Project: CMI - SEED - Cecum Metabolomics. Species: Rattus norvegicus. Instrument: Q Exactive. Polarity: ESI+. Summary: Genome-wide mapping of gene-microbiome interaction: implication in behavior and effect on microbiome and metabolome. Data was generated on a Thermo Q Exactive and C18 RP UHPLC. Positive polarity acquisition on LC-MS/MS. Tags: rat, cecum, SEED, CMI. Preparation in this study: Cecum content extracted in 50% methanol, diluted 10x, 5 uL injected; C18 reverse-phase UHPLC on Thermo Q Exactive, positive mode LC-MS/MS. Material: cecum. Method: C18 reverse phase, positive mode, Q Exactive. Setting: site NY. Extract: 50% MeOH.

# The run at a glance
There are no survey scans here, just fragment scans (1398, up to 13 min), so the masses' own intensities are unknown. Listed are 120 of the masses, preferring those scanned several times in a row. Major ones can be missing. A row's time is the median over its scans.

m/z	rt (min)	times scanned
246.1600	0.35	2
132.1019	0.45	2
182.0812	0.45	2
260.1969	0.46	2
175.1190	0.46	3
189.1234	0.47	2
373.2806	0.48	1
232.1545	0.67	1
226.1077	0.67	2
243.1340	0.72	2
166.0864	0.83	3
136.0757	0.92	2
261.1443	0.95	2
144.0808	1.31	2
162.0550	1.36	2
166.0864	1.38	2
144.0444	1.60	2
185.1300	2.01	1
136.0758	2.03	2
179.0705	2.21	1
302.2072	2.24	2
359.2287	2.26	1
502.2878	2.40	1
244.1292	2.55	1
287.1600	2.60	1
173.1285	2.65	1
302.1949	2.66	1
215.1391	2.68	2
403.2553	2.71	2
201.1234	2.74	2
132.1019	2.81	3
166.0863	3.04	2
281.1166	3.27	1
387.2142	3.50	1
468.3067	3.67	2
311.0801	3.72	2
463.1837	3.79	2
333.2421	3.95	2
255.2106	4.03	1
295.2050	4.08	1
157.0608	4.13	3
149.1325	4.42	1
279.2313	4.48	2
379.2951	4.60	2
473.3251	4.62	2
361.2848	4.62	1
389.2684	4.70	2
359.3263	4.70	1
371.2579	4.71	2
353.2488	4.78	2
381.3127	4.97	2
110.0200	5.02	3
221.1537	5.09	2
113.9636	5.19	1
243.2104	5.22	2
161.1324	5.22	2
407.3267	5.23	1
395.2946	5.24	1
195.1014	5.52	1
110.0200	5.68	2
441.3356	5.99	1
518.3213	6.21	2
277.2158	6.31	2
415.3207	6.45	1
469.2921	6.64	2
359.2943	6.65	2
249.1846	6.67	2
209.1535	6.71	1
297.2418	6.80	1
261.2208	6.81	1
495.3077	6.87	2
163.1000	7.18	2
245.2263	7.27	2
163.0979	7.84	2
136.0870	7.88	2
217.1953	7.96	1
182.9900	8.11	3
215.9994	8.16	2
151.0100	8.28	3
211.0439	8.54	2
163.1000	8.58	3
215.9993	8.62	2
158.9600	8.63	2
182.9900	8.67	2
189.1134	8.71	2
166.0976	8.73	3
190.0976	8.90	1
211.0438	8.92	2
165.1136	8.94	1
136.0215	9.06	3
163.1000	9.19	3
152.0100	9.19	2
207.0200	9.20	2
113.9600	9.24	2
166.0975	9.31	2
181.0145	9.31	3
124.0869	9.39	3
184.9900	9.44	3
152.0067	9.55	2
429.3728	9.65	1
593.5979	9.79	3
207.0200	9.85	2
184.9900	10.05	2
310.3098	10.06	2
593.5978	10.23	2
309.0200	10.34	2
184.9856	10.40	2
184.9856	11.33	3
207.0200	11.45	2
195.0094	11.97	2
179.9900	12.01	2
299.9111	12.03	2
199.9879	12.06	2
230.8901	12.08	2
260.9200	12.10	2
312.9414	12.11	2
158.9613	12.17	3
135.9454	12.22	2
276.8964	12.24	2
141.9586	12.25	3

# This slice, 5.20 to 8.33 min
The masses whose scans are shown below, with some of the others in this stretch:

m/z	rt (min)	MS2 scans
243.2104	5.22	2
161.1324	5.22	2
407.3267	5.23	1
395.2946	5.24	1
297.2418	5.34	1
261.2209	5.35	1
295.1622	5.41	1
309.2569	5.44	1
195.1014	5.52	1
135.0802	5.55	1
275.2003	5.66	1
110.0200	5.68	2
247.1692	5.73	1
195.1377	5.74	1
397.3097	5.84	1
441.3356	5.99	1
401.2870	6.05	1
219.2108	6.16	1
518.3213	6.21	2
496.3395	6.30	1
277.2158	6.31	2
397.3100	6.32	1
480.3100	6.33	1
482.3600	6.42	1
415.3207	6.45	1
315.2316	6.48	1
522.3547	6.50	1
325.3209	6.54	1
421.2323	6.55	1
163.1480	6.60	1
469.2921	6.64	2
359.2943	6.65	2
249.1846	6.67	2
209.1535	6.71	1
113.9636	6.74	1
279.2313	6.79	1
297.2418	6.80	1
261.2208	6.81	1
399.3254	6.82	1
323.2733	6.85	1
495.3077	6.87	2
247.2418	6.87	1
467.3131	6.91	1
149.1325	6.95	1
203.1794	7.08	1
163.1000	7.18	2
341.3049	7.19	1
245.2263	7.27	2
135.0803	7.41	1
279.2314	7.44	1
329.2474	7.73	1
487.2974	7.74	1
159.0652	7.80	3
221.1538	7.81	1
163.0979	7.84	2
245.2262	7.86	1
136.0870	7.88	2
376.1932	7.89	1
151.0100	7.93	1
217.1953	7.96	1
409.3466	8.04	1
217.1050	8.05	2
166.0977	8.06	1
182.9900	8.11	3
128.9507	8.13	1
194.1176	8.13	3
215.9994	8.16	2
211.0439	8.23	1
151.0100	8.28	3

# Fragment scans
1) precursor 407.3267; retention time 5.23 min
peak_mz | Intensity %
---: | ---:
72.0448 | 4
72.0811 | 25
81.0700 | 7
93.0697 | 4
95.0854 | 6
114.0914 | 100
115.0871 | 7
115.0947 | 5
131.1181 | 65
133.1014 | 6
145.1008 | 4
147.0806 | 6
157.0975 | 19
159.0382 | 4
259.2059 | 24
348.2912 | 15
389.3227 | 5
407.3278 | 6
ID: Composition C24H43N2O3+; not identified further.
Peak formulas, by exact mass:
- 72.0811: C4H10N+
- 81.0700: C6H9+
- 93.0697: C7H9+
- 95.0854: C7H11+
- 114.0914: C6H12NO+
- 115.0871: C5H11N2O+
- 131.1181: C6H15N2O+
- 133.1014: C10H13+
- 145.1008: C11H13+
- 147.0806: C10H11O+
- 157.0975: C7H13N2O2+
- 259.2059: C18H27O+
- 348.2912: C22H38NO2+ (loss of C2H5NO)
- 407.3278: C24H43N2O3+ (precursor)

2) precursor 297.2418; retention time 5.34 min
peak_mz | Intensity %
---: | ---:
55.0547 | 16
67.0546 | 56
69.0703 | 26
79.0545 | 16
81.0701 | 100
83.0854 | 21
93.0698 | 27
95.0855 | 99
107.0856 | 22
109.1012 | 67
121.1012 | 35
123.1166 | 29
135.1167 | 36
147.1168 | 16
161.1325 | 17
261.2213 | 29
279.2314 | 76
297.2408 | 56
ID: Composition C18H33O3+; not identified further.
Peak formulas, by exact mass:
- 55.0547: C4H7+
- 67.0546: C5H7+
- 69.0703: C5H9+
- 79.0545: C6H7+
- 81.0701: C6H9+
- 83.0854: C6H11+
- 93.0698: C7H9+
- 95.0855: C7H11+
- 107.0856: C8H11+
- 109.1012: C8H13+
- 121.1012: C9H13+
- 123.1166: C9H15+
- 135.1167: C10H15+
- 147.1168: C11H15+
- 161.1325: C12H17+
- 261.2213: C18H29O+ (loss of 2 H2O)
- 279.2314: C18H31O2+ (loss of H2O)
- 297.2408: C18H33O3+ (precursor)

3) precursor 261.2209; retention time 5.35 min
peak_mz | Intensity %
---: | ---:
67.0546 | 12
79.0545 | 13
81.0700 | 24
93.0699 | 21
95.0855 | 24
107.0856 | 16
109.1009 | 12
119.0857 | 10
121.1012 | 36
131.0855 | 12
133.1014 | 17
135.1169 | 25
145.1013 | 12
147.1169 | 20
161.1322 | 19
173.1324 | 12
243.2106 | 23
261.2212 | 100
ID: Composition C18H29O+; not identified further. Likely class: Fatty Acyls.
Peak formulas, by exact mass:
- 67.0546: C5H7+
- 79.0545: C6H7+
- 81.0700: C6H9+
- 93.0699: C7H9+
- 95.0855: C7H11+
- 107.0856: C8H11+
- 109.1009: C8H13+
- 119.0857: C9H11+
- 121.1012: C9H13+
- 131.0855: C10H11+
- 133.1014: C10H13+
- 135.1169: C10H15+
- 145.1013: C11H13+
- 147.1169: C11H15+
- 161.1322: C12H17+
- 173.1324: C13H17+ (loss of C5H12O)
- 243.2106: C18H27+ (loss of H2O)
- 261.2212: C18H29O+ (precursor)

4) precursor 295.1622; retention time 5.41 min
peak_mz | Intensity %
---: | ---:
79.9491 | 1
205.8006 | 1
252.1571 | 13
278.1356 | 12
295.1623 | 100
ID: Composition C13H24N2NaO4+; not identified further.
Peak formulas, by exact mass:
- 252.1571: C12H23NNaO3+ (loss of HNCO)
- 278.1356: C13H21NNaO4+ (loss of NH3)
- 295.1623: C13H24N2NaO4+ (precursor)

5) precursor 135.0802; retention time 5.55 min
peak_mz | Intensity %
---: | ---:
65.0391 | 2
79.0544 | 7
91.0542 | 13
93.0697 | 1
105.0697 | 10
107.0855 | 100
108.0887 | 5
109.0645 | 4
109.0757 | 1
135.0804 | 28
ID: Composition C9H11O+; not identified further. Likely class: Benzene and substituted derivatives.
Peak formulas, by exact mass:
- 79.0544: C6H7+ (loss of C3H4O)
- 91.0542: C7H7+ (loss of C2H4O)
- 105.0697: C8H9+ (loss of CH2O)
- 107.0855: C8H11+ (loss of CO)
- 135.0804: C9H11O+ (precursor)

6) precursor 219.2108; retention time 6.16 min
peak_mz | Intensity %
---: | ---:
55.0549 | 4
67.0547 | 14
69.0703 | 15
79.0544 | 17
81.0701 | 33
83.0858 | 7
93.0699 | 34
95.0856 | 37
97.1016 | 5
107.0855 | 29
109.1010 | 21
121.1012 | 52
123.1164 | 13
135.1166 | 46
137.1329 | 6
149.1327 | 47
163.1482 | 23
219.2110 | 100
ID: Composition C16H27+; not identified further. A better scan would help confirm this.
Peak formulas, by exact mass:
- 55.0549: C4H7+
- 67.0547: C5H7+
- 69.0703: C5H9+
- 79.0544: C6H7+
- 81.0701: C6H9+
- 83.0858: C6H11+
- 93.0699: C7H9+
- 95.0856: C7H11+
- 97.1016: C7H13+
- 107.0855: C8H11+
- 109.1010: C8H13+
- 121.1012: C9H13+ (loss of C7H14)
- 123.1164: C9H15+ (loss of C7H12)
- 135.1166: C10H15+ (loss of C6H12)
- 137.1329: C10H17+ (loss of C6H10)
- 149.1327: C11H17+ (loss of C5H10)
- 163.1482: C12H19+ (loss of C4H8)
- 219.2110: C16H27+ (precursor)

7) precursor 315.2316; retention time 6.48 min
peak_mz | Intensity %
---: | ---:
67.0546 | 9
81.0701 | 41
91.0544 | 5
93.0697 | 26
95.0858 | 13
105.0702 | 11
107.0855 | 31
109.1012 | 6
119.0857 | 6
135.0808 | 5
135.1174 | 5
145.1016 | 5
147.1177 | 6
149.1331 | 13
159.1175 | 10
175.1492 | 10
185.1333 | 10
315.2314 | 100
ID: C21H31O2+; most likely C21H30O2 as [M+H]+. No structure assigned. Likely class: Steroids and steroid derivatives.
Peak formulas, by exact mass:
- 67.0546: C5H7+
- 81.0701: C6H9+
- 91.0544: C7H7+
- 93.0697: C7H9+
- 95.0858: C7H11+
- 105.0702: C8H9+
- 107.0855: C8H11+
- 109.1012: C8H13+
- 119.0857: C9H11+
- 135.0808: C9H11O+
- 135.1174: C10H15+
- 145.1016: C11H13+
- 147.1177: C11H15+
- 149.1331: C11H17+
- 159.1175: C12H15+
- 185.1333: C14H17+
- 315.2314: C21H31O2+ (precursor)
Candidates for C21H30O2 [M+H]+, with the chance of each:
- CC12CCC=CC1=CCC1C2CCC2(C)C(C(=O)CO)CCC12 0.25
- CC12CCC3C4CCCC=C4CCC3C1CCC21CCC(=O)O1 0.05
- CC12CC=CC=C1CCC1C2CCC2(C)C(CC(=O)O)CCC12 0.03
- CC(=O)C1=CC=C2C3CCC4CC(O)CCC4(C)C3CCC12C (in silico) 0.03
- other 0.64

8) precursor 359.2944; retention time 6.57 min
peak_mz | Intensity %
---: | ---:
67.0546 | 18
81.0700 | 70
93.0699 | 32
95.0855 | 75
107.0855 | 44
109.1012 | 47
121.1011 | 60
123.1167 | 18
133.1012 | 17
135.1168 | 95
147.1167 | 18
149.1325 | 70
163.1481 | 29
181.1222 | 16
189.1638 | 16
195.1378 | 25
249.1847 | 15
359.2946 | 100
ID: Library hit: Lithocholic acid; C24H40O3; [M+H-H2O]+; CC(CCC(=O)O)C1CCC2C3CCC4CC(O)CCC4(C)C3CCC12C. Class: Steroids and steroid derivatives.
Peak formulas, by exact mass:
- 67.0546: C5H7+
- 81.0700: C6H9+
- 93.0699: C7H9+
- 95.0855: C7H11+
- 107.0855: C8H11+
- 109.1012: C8H13+
- 121.1011: C9H13+
- 123.1167: C9H15+
- 133.1012: C10H13+
- 135.1168: C10H15+
- 147.1167: C11H15+
- 149.1325: C11H17+
- 163.1481: C12H19+
- 181.1222: C11H17O2+
- 189.1638: C14H21+
- 195.1378: C12H19O2+
- 249.1847: C16H25O2+
- 359.2946: C24H39O2+ (precursor)

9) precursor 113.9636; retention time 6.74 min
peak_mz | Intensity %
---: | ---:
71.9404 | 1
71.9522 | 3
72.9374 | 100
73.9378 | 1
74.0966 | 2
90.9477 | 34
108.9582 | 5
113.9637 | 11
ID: Probably not a sample metabolite as such: iron adduct ion, FeC2H4NO+.

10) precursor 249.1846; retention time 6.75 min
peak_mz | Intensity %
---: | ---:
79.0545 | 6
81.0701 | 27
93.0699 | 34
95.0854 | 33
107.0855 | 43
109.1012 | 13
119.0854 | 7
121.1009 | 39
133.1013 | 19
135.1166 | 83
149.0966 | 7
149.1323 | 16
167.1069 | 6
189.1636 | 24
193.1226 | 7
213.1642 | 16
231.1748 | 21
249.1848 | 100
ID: Composition C16H25O2+; not identified further.
Peak formulas, by exact mass:
- 79.0545: C6H7+
- 81.0701: C6H9+
- 93.0699: C7H9+
- 95.0854: C7H11+
- 107.0855: C8H11+
- 109.1012: C8H13+
- 119.0854: C9H11+
- 121.1009: C9H13+
- 133.1013: C10H13+
- 135.1166: C10H15+
- 149.0966: C10H13O+
- 149.1323: C11H17+
- 167.1069: C10H15O2+ (loss of C6H10)
- 189.1636: C14H21+ (loss of C2H4O2)
- 193.1226: C12H17O2+ (loss of C4H8)
- 213.1642: C16H21+ (loss of 2 H2O)
- 231.1748: C16H23O+ (loss of H2O)
- 249.1848: C16H25O2+ (precursor)

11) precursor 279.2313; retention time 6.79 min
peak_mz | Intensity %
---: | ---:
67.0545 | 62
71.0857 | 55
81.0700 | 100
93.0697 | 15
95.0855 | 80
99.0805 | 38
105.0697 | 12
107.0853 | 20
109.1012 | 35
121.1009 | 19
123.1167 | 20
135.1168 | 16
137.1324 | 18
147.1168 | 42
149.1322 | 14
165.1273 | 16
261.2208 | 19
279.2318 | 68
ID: Composition C18H31O2+; not identified further. Likely class: Fatty Acyls. May be an in-source fragment.
Peak formulas, by exact mass:
- 67.0545: C5H7+
- 71.0857: C5H11+
- 81.0700: C6H9+
- 93.0697: C7H9+
- 95.0855: C7H11+
- 99.0805: C6H11O+
- 105.0697: C8H9+
- 107.0853: C8H11+
- 109.1012: C8H13+
- 121.1009: C9H13+
- 123.1167: C9H15+
- 135.1168: C10H15+
- 137.1324: C10H17+
- 147.1168: C11H15+
- 149.1322: C11H17+
- 165.1273: C11H17O+
- 261.2208: C18H29O+ (loss of H2O)
- 279.2318: C18H31O2+ (precursor)

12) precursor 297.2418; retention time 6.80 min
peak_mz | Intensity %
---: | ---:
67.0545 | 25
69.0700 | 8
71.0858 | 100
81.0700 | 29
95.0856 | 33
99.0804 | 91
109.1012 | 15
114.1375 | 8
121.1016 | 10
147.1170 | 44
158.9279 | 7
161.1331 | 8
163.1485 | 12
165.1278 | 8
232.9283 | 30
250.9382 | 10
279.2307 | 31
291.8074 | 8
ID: Tentatively the lipid FA 18:2;O (C18H32O3, [M+H]+).
Peak formulas, by exact mass:
- 67.0545: C5H7+
- 69.0700: C5H9+
- 71.0858: C5H11+
- 81.0700: C6H9+
- 95.0856: C7H11+
- 99.0804: C6H11O+
- 109.1012: C8H13+
- 121.1016: C9H13+
- 147.1170: C11H15+
- 161.1331: C12H17+
- 163.1485: C12H19+
- 165.1278: C11H17O+
- 279.2307: C18H31O2+ (loss of H2O)

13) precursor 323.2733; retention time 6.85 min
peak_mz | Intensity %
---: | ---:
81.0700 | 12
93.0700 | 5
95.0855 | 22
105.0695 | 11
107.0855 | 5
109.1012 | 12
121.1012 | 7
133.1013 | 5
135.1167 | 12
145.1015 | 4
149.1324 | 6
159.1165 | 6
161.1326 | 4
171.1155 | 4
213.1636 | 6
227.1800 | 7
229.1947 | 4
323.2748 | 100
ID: Composition C24H35+; not identified further.
Peak formulas, by exact mass:
- 81.0700: C6H9+
- 93.0700: C7H9+
- 95.0855: C7H11+
- 105.0695: C8H9+
- 107.0855: C8H11+
- 109.1012: C8H13+
- 121.1012: C9H13+
- 133.1013: C10H13+
- 135.1167: C10H15+
- 145.1015: C11H13+
- 149.1324: C11H17+
- 159.1165: C12H15+
- 161.1326: C12H17+
- 213.1636: C16H21+
- 227.1800: C17H23+ (loss of C7H12)
- 229.1947: C17H25+ (loss of C7H10)
- 323.2748: C24H35+ (precursor)

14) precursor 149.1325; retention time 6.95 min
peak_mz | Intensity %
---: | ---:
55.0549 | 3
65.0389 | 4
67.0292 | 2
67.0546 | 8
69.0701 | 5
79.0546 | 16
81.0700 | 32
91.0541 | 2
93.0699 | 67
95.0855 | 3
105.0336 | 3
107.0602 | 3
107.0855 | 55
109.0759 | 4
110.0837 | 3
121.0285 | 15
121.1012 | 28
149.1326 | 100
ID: Composition C11H17+; not identified further.
Peak formulas, by exact mass:
- 65.0389: C5H5+ (loss of C6H12)
- 67.0546: C5H7+ (loss of C6H10)
- 69.0701: C5H9+ (loss of C6H8)
- 79.0546: C6H7+ (loss of C5H10)
- 81.0700: C6H9+ (loss of C5H8)
- 93.0699: C7H9+ (loss of C4H8)
- 95.0855: C7H11+ (loss of C4H6)
- 107.0855: C8H11+ (loss of C3H6)
- 121.1012: C9H13+ (loss of C2H4)
- 149.1326: C11H17+ (precursor)

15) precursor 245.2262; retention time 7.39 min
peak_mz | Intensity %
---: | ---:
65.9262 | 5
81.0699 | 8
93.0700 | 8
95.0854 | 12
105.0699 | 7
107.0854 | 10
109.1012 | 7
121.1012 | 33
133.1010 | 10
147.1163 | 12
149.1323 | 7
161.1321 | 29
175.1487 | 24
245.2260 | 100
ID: Composition C18H29+; not identified further.
Peak formulas, by exact mass:
- 81.0699: C6H9+
- 93.0700: C7H9+
- 95.0854: C7H11+
- 105.0699: C8H9+
- 107.0854: C8H11+
- 109.1012: C8H13+
- 121.1012: C9H13+
- 133.1010: C10H13+
- 147.1163: C11H15+ (loss of C7H14)
- 149.1323: C11H17+ (loss of C7H12)
- 161.1321: C12H17+ (loss of C6H12)
- 175.1487: C13H19+ (loss of C5H10)
- 245.2260: C18H29+ (precursor)

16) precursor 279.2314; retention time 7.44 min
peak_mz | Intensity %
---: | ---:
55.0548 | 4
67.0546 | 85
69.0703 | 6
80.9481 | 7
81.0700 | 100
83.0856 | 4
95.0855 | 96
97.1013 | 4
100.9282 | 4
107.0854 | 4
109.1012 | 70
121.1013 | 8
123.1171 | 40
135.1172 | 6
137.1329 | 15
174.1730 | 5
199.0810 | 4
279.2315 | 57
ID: Composition C18H31O2+; not identified further. Likely class: Fatty Acyls.
Peak formulas, by exact mass:
- 67.0546: C5H7+
- 69.0703: C5H9+
- 81.0700: C6H9+
- 83.0856: C6H11+
- 95.0855: C7H11+
- 97.1013: C7H13+
- 107.0854: C8H11+
- 109.1012: C8H13+
- 121.1013: C9H13+
- 123.1171: C9H15+
- 135.1172: C10H15+
- 137.1329: C10H17+
- 279.2315: C18H31O2+ (precursor)

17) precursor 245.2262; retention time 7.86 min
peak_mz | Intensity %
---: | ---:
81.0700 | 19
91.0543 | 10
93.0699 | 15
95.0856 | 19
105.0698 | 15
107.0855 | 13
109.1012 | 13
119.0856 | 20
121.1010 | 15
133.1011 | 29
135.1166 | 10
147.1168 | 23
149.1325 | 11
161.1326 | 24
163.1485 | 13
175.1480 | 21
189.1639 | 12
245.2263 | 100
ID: Composition C18H29+; not identified further.
Peak formulas, by exact mass:
- 81.0700: C6H9+
- 91.0543: C7H7+
- 93.0699: C7H9+
- 95.0856: C7H11+
- 105.0698: C8H9+
- 107.0855: C8H11+
- 109.1012: C8H13+
- 119.0856: C9H11+
- 121.1010: C9H13+
- 133.1011: C10H13+
- 135.1166: C10H15+
- 147.1168: C11H15+ (loss of C7H14)
- 149.1325: C11H17+ (loss of C7H12)
- 161.1326: C12H17+ (loss of C6H12)
- 163.1485: C12H19+ (loss of C6H10)
- 175.1480: C13H19+ (loss of C5H10)
- 189.1639: C14H21+ (loss of C4H8)
- 245.2263: C18H29+ (precursor)

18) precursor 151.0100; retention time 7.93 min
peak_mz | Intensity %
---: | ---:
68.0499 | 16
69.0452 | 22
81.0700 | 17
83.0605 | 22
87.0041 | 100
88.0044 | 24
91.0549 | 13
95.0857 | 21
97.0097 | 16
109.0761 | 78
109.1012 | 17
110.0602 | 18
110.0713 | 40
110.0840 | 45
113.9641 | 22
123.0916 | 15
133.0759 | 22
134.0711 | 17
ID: No formula scored well. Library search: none.

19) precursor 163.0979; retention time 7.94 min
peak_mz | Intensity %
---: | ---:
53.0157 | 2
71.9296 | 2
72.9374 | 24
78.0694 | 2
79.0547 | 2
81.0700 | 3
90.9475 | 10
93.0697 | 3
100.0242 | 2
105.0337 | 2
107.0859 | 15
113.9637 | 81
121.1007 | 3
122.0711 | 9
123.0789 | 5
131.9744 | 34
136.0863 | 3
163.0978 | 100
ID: Best ion formula, uncertain: C8H11N4+. The call may need more than this one scan.

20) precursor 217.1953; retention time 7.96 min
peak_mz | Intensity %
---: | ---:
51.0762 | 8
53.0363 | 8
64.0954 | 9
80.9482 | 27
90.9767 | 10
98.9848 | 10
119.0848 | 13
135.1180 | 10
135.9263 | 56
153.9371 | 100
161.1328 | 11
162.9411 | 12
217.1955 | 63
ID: Best ion formula, uncertain: C16H25+. A better scan would help confirm this.

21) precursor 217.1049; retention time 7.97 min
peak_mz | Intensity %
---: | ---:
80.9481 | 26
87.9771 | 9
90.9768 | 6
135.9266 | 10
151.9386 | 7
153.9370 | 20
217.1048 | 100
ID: Reads as inorganic or metal-containing ion.

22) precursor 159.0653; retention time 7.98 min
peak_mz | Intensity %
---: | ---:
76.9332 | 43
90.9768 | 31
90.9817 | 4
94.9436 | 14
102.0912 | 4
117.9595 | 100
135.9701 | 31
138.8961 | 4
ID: Reads as inorganic or metal-containing ion.

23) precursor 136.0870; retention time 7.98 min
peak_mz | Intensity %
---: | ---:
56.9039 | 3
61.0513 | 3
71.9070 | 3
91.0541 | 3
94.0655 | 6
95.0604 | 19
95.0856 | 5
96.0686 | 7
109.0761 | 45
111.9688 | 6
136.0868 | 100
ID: Composition C7H10N3+; not identified further.
Peak formulas, by exact mass:
- 94.0655: C6H8N+ (loss of CH2N2)
- 95.0604: C5H7N2+ (loss of C2H3N)
- 109.0761: C6H9N2+ (loss of HCN)
- 136.0868: C7H10N3+ (precursor)

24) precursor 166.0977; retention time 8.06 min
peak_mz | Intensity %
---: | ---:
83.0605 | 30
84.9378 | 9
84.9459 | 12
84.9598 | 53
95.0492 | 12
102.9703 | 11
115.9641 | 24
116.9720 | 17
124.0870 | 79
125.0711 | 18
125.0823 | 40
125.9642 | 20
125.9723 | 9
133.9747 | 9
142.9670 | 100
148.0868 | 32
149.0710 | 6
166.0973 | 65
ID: C8H12N3O+; most likely C8H11N3O as [M+H]+. No structure assigned.

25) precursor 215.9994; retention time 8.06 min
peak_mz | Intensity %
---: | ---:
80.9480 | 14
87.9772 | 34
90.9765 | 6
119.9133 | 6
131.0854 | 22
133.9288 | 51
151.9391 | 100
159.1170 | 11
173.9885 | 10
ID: Reads as inorganic or metal-containing ion.

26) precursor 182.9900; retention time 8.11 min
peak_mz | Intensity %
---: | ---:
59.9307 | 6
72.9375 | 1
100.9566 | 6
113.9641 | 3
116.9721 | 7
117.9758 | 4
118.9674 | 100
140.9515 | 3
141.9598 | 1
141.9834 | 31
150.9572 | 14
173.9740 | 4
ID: Reads as inorganic or metal-containing ion.

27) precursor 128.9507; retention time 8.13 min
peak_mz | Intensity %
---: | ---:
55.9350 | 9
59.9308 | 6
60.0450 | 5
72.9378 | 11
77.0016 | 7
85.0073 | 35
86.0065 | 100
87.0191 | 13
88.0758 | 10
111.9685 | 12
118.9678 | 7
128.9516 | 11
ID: Reads as inorganic or metal-containing ion. A better scan would help confirm this.

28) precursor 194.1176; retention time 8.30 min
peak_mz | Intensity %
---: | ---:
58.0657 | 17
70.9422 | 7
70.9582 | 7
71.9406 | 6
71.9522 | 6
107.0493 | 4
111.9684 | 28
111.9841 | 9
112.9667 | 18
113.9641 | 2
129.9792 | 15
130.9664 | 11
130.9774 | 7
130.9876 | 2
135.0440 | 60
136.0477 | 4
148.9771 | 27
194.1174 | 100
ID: C11H16NO2+; most likely C11H16NO2 as [M]+. No structure assigned.

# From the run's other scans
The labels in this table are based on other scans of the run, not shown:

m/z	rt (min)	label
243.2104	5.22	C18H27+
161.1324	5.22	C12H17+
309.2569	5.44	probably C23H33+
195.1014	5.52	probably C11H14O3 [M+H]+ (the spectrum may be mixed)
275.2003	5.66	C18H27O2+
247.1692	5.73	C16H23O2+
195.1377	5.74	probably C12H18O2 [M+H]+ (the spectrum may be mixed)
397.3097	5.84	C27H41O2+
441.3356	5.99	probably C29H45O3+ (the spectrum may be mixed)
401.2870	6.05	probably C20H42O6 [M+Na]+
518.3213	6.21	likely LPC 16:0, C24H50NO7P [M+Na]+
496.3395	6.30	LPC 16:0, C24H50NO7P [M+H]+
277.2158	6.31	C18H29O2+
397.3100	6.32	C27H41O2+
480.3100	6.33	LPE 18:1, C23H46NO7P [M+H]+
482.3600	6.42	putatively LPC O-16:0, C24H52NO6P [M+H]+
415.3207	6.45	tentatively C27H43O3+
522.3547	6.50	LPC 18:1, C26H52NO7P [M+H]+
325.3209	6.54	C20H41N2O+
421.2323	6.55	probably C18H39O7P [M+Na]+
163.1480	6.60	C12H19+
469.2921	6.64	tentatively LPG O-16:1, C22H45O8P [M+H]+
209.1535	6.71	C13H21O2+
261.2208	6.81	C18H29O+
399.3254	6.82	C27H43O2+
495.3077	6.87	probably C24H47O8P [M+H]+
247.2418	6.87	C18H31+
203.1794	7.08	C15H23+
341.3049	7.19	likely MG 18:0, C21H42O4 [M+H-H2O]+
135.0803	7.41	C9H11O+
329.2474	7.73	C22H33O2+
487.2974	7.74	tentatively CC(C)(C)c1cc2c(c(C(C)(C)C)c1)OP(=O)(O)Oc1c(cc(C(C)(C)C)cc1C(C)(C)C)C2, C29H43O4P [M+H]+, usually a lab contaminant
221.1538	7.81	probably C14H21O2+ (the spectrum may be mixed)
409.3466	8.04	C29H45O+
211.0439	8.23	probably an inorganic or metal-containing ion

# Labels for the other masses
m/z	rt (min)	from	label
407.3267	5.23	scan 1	C24H43N2O3+
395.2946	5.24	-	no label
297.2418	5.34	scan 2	C18H33O3+
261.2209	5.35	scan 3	C18H29O+
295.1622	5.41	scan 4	C13H24N2NaO4+
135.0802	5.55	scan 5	C9H11O+
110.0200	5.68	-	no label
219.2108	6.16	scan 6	probably C16H27+
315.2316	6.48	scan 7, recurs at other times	probably C21H30O2 [M+H]+ (perhaps background, or a peak's tail)
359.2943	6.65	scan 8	putatively Lithocholic acid, C24H40O3 [M+H-H2O]+
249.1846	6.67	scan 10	C16H25O2+
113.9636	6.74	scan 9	probably an iron adduct ion
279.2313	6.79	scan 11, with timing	probably [M+H-H2O]+ of the molecule that gives 297.2418 (tentatively FA 18:2;O)
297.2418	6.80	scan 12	tentatively FA 18:2;O, C18H32O3 [M+H]+
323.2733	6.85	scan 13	C24H35+
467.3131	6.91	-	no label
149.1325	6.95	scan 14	C11H17+
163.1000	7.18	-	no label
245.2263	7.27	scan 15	C18H29+
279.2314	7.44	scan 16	C18H31O2+
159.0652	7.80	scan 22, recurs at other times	probably an inorganic or metal-containing ion (perhaps background, or a peak's tail)
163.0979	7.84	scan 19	tentatively C8H11N4+
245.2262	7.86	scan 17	C18H29+
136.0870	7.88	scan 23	C7H10N3+
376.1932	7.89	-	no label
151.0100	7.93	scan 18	no label
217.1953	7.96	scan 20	tentatively C16H25+
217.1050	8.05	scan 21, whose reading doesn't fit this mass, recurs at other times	no label (perhaps background, or a peak's tail)
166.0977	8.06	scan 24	probably C8H11N3O [M+H]+
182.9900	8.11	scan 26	probably an inorganic or metal-containing ion
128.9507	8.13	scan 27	probably an inorganic or metal-containing ion
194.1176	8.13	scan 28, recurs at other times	probably C11H16NO2 [M]+ (perhaps background, or a peak's tail)
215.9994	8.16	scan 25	probably an inorganic or metal-containing ion
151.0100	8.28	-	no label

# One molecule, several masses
- At 6.80 min, 2 masses probably come from one molecule, tentatively FA 18:2;O (C18H32O3): 297.2418 [M+H]+ and 279.2313 [M+H-H2O]+.